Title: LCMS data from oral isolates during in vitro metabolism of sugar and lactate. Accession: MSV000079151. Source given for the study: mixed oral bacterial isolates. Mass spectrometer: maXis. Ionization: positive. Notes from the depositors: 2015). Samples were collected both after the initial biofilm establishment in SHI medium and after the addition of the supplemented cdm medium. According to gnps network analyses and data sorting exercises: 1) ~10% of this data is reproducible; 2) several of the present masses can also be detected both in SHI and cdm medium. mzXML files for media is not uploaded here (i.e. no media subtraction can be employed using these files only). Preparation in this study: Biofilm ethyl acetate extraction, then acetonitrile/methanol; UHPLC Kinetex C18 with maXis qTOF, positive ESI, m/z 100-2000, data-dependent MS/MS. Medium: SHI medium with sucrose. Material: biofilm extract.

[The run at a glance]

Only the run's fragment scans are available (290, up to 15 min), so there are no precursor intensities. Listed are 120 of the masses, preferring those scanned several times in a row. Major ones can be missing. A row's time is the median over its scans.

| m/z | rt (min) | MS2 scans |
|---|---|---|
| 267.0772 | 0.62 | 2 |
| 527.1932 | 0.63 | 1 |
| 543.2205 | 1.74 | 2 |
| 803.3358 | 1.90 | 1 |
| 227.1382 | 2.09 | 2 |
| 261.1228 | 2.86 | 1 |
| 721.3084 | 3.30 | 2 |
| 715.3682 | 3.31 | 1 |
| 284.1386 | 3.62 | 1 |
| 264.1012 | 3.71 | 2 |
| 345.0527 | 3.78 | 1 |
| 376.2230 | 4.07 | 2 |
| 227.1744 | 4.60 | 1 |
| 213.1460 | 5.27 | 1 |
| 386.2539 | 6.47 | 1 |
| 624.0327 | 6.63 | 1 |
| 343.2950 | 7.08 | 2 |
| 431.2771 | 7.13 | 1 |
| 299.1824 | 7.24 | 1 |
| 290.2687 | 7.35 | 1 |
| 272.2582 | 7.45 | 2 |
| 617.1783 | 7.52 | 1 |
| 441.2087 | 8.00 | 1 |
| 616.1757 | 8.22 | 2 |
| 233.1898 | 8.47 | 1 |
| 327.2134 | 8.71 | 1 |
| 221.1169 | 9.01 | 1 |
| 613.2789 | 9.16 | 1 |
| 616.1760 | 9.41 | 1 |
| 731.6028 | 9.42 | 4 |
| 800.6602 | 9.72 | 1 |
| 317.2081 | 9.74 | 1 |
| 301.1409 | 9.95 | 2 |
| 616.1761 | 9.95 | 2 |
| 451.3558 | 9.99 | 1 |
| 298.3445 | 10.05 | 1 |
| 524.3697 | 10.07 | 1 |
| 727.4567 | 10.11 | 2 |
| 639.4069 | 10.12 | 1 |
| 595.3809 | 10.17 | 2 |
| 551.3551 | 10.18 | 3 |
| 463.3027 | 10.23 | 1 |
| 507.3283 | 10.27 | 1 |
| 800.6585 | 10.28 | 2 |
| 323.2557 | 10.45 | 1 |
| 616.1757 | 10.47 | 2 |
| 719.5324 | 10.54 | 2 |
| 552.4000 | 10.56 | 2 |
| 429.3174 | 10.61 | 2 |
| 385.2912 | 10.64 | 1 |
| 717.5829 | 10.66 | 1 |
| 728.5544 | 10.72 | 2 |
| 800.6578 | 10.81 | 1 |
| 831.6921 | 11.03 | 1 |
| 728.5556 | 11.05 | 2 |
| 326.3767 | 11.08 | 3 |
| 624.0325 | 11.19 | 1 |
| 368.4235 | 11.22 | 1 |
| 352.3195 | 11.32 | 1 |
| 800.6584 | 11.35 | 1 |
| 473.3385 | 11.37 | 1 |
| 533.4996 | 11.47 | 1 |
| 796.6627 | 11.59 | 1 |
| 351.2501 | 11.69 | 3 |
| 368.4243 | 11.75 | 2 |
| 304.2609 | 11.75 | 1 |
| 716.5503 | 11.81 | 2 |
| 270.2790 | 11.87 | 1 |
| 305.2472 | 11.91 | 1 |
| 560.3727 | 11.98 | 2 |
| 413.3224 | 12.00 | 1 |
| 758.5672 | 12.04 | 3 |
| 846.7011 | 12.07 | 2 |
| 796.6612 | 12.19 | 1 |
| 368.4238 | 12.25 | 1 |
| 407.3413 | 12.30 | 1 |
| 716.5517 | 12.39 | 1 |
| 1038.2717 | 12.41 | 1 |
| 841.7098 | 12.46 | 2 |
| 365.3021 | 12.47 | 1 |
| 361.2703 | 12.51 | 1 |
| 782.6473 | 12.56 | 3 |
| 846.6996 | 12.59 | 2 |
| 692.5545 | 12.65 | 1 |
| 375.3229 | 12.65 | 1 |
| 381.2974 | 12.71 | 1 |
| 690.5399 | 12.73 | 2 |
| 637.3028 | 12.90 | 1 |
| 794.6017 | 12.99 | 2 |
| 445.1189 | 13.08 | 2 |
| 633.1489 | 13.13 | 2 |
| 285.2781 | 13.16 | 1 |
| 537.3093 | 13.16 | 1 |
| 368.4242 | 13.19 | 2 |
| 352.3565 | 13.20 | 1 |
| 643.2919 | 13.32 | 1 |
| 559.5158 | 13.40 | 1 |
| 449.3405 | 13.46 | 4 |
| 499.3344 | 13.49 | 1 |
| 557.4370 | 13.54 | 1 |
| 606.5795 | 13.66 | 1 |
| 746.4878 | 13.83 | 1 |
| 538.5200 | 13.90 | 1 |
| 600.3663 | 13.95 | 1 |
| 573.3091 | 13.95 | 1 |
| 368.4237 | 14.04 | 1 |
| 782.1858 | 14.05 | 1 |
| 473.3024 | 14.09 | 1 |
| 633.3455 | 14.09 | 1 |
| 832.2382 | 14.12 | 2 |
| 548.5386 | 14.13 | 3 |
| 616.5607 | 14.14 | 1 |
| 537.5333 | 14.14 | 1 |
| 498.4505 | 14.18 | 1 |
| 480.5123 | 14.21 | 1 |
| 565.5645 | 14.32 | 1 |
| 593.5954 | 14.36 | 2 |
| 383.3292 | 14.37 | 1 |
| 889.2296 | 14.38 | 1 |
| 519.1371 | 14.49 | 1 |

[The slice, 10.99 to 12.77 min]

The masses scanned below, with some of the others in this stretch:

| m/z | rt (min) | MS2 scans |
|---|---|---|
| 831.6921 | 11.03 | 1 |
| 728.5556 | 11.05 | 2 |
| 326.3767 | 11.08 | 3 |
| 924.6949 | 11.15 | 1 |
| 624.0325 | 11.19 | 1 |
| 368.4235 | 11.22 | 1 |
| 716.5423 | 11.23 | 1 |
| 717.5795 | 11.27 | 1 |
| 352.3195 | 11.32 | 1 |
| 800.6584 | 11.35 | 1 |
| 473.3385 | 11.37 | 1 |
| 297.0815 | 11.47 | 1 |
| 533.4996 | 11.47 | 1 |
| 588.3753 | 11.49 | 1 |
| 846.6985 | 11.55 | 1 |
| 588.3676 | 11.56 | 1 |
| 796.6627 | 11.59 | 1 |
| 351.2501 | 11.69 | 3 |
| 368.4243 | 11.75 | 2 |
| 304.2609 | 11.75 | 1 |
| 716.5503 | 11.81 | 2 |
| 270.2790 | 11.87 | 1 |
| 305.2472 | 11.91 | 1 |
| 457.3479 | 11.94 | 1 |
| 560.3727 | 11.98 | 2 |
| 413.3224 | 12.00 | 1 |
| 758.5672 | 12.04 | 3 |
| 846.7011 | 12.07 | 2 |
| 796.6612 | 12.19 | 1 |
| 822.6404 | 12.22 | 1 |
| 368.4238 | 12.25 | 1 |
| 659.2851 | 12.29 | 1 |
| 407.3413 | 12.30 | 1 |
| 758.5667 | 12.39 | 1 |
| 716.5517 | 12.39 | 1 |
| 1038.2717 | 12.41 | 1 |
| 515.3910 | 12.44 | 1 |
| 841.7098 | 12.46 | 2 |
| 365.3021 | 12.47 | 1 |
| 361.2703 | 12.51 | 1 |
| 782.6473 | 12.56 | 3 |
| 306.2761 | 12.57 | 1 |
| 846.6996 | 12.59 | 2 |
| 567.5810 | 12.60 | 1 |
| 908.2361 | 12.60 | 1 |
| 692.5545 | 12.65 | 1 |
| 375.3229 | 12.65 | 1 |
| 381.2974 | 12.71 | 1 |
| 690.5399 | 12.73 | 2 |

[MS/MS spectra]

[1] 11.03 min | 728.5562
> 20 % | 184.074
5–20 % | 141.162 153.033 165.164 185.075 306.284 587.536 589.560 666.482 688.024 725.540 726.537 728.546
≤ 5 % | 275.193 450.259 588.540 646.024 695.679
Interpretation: Neutral losses: C2H8NO4P to 587.536. Small ions: 165.164 C12H21+, 141.162 C10H21+. No confident formula. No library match.

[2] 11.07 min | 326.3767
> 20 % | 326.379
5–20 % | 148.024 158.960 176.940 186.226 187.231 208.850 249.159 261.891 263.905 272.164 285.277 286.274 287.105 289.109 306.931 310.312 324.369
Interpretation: Best ion formula, uncertain: C22H48N+. This scan alone may not settle the call. Some main peaks are unassigned, so the spectrum may be mixed.

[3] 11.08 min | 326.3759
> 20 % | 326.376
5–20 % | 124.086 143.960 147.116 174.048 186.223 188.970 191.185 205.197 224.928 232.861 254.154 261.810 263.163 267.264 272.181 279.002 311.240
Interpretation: Best ion formula, uncertain: C22H48N+. This scan alone may not settle the call.

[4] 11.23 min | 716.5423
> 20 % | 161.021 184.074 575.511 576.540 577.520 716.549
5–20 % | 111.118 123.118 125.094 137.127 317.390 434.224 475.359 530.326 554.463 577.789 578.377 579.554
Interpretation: Small ions: 123.118 C9H15+, 111.118 C8H15+. No confident formula. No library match.

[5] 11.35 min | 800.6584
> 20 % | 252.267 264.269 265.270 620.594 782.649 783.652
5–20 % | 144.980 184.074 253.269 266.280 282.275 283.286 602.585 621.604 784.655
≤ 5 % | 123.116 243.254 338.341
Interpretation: Ion C46H90NO9+, likely [M+H]+ of C46H89NO9; structure open.
Peaks: 123.116: C9H15+; 252.267: C17H34N+; 264.269: C18H34N+; 338.341: C22H44NO+; 602.585: C40H76NO2+; 620.594: C40H78NO3+; 782.649: C46H88NO8+

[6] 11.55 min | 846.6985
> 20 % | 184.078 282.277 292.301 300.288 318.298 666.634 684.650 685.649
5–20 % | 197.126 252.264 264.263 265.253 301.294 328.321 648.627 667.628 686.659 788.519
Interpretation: Best ion formula, uncertain: C48H96NO10+.
Peaks: 265.253: C18H33O+; 282.277: C18H36NO+; 292.301: C20H38N+; 300.288: C18H38NO2+; 318.298: C18H40NO3+; 328.321: C20H42NO2+; 648.627: C42H82NO3+; 666.634: C42H84NO4+; 667.628: C42H83O5+; 684.650: C42H86NO5+; 685.649: C46H85O3+; 686.659: C42H88NO5+

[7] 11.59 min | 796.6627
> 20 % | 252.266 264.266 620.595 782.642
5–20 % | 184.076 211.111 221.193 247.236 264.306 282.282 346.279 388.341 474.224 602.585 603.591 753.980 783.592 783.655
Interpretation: Best ion formula, uncertain: C47H91NO6P+. Another ion of the same compound would help confirm this.
Peaks: 184.076: C12H10NO+; 252.266: C17H34N+; 264.266: C18H34N+; 602.585: C40H76NO2+; 782.642: C46H89NO6P+

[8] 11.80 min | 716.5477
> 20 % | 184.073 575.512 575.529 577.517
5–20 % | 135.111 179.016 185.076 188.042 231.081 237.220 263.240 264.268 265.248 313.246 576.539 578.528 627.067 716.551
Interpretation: Neutral losses: C2H8NO4P to 575.529. No confident formula. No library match.

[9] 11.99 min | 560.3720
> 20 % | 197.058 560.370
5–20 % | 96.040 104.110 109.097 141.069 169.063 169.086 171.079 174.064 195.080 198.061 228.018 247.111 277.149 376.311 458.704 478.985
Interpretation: Candidate ion formulas, none certain: C27H56NNaO7P+ 0.09. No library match.

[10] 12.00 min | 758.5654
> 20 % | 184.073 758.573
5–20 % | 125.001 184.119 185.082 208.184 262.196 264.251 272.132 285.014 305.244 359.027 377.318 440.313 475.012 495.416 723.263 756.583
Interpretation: A weak lead: PC 34:2, C42H80NO8P, [M+H]+.
Peaks: 185.082: C9H13O4+; 305.244: C20H33O2+; 440.313: C21H47NO6P+; 495.416: C27H60O5P+; 758.573: C42H81NO8P+ (precursor)

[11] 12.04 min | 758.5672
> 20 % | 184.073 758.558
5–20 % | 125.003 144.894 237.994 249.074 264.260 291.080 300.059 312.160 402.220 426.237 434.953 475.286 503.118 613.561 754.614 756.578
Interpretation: Best ion formula, uncertain: C42H81NO8P+.
Peaks: 184.073: C5H15NO4P+; 475.286: C24H44O7P+

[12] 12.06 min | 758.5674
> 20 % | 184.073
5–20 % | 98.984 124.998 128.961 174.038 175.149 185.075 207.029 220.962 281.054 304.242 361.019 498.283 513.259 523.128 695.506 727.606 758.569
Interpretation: Likely the lipid PC 34:2 (C42H80NO8P, [M+H]+).
Peaks: 98.984: H4O4P+; 124.998: C2H6O4P+; 174.038: C6H8NO5+; 175.149: C13H19+; 207.029: C10H7O5+; 281.054: C13H14O5P+; 695.506: C40H72O7P+; 758.569: C42H81NO8P+ (precursor)

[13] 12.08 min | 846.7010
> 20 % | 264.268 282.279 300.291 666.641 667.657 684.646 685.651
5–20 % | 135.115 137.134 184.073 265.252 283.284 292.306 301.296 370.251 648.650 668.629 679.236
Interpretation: Likely the lipid HexCer 42:0;O4 (C48H95NO10, [M+H]+).
Peaks: 135.115: C10H15+; 137.134: C10H17+; 264.268: C18H34N+; 265.252: C18H33O+; 282.279: C18H36NO+; 300.291: C18H38NO2+; 370.251: C27H32N+; 648.650: C46H82N+; 666.641: C42H84NO4+; 667.657: C43H87O4+; 668.629: C45H82NO2+; 684.646: C42H86NO5+; 685.651: C46H85O3+

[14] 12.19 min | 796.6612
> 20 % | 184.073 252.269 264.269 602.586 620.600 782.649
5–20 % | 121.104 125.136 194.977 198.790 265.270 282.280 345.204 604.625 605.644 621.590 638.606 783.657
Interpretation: Best ion formula, uncertain: C47H91NO6P+. Another ion of the same compound would help confirm this.
Peaks: 184.073: C5H15NO4P+; 252.269: C17H34N+; 264.269: C18H34N+; 282.280: C18H36NO+; 602.586: C40H76NO2+; 621.590: C44H77O+; 782.649: C46H89NO6P+

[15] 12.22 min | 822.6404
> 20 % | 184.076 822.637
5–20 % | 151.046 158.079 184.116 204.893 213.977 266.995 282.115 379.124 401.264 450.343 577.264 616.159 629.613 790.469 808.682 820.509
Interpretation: Level 3: PC O-40:5 | C48H88NO7P | [M+H]+.
Peaks: 184.076: C12H10NO+; 822.637: C48H89NO7P+ (precursor)

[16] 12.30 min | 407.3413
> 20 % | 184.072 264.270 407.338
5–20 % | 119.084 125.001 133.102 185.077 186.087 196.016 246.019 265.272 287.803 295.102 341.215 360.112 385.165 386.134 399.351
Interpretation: No confident formula. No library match.

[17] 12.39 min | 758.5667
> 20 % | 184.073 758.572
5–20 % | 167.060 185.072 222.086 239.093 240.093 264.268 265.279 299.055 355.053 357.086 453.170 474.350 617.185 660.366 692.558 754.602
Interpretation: Best ion formula, uncertain: C42H81NO8P+.
Peaks: 184.073: C5H15NO4P+; 264.268: C18H34N+; 692.558: C38H79NO7P+; 758.572: C42H81NO8P+ (precursor)

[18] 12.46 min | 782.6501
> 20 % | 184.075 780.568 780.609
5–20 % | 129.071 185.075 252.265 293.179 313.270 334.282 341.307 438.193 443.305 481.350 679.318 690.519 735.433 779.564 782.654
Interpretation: Best ion formula, uncertain: C46H89NO6P+. Another ion of the same compound would help confirm this.
Peaks: 129.071: C10H9+; 252.265: C17H34N+; 313.270: C19H37O3+

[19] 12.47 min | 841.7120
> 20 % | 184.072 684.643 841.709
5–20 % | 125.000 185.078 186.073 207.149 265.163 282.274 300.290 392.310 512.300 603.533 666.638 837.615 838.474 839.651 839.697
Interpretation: A weak lead: SM 44:2;O2, C49H97N2O6P, [M+H]+. This scan alone may not settle the call.
Peaks: 125.000: C2H6O4P+; 184.072: C5H15NO4P+; 300.290: C18H38NO2+; 841.709: C49H98N2O6P+ (precursor)

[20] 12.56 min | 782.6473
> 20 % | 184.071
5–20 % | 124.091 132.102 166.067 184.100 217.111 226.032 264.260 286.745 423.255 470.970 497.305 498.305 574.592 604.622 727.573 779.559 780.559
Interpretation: Best ion formula, uncertain: C46H89NO6P+. Another ion of the same compound would help confirm this. Some main peaks are unassigned, so the spectrum may be mixed.

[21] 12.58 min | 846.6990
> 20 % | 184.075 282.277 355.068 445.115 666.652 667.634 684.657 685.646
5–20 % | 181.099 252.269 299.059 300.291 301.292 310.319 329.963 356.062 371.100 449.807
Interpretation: Fragments are those of a phosphatidylcholine. Mass fits PC 40:0, C48H96NO8P, as [M+H]+.
Peaks: 252.269: C17H34N+; 282.277: C18H36NO+; 300.291: C18H38NO2+; 301.292: C22H37+; 666.652: C46H84NO+

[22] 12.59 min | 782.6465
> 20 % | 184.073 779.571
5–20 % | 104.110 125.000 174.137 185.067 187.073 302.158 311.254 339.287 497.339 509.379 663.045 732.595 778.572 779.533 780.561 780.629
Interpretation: Best ion formula, uncertain: C46H89NO6P+. Another ion of the same compound would help confirm this.
Peaks: 125.000: C2H6O4P+; 311.254: C19H35O3+; 339.287: C21H39O3+; 497.339: C28H50O5P+

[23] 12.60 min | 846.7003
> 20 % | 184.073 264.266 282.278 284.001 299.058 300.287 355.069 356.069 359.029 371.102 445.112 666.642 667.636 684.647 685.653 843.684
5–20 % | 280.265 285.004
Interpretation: phosphatidylcholine; PC 40:0; C48H96NO8P; [M+H]+.
Peaks: 264.266: C18H34N+; 280.265: C18H34NO+; 282.278: C18H36NO+; 300.287: C18H38NO2+; 666.642: C42H84NO4+

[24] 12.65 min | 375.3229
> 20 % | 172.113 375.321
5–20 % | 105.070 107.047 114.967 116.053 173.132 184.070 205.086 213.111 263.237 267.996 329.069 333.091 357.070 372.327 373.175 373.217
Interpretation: Candidate ion formulas, none certain: C20H43N2O4+ 0.09. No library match.

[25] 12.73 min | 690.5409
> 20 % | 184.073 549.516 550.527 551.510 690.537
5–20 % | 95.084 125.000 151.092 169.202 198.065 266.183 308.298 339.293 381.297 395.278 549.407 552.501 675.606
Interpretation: Best ion formula, uncertain: C38H77NO7P+.
Peaks: 95.084: C7H11+; 125.000: C2H6O4P+; 184.073: C5H15NO4P+; 381.297: C23H41O4+; 552.501: C34H66NO4+; 690.537: C38H77NO7P+ (precursor)

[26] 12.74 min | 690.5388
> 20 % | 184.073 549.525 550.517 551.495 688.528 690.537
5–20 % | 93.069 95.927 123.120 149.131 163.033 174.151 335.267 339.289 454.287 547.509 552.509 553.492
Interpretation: Small ions: 174.151 C9H20NO2+. No confident formula. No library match.

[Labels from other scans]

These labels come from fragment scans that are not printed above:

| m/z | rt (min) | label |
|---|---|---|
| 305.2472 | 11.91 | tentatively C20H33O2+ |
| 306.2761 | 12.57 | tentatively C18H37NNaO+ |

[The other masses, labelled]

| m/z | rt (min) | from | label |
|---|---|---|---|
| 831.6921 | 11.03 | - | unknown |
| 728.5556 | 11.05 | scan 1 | unknown |
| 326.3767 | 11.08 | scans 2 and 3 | tentatively C22H48N+ (the spectrum may be mixed) |
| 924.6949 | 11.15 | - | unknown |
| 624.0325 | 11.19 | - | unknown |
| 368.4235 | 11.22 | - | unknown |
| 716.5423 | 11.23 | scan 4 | unknown |
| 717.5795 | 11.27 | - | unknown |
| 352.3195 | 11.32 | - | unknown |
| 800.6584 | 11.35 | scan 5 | probably C46H89NO9 [M+H]+ |
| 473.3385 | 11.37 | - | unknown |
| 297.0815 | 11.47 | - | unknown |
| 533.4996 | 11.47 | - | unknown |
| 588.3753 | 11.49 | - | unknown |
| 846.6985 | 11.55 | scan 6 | tentatively C48H96NO10+ |
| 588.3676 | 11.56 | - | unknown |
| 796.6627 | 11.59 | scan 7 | tentatively C47H91NO6P+ |
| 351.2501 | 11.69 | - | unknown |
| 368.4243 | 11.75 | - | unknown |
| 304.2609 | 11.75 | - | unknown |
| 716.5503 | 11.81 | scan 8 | unknown |
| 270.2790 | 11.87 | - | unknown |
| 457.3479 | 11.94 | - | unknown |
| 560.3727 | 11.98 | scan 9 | unknown |
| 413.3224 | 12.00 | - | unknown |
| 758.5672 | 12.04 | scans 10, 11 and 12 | likely PC 34:2, C42H80NO8P [M+H]+ |
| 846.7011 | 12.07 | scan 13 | likely HexCer 42:0;O4, C48H95NO10 [M+H]+ |
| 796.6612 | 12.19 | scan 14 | tentatively C47H91NO6P+ |
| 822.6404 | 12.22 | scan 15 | PC O-40:5, C48H88NO7P [M+H]+ |
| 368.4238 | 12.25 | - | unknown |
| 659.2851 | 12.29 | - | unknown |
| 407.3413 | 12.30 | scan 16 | unknown |
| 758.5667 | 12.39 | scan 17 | tentatively C42H81NO8P+ |
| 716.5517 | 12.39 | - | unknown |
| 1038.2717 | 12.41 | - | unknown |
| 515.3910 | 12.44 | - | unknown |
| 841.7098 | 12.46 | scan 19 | tentatively SM 44:2;O2, C49H97N2O6P [M+H]+ |
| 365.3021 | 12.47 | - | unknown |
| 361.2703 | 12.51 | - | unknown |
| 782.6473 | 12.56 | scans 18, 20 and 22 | tentatively C46H89NO6P+ |
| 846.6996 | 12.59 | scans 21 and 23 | PC 40:0, C48H96NO8P [M+H]+ |
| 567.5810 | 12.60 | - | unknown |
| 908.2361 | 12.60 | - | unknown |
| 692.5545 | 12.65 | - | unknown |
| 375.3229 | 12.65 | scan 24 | unknown |
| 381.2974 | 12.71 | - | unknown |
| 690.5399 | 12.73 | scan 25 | tentatively C38H77NO7P+ |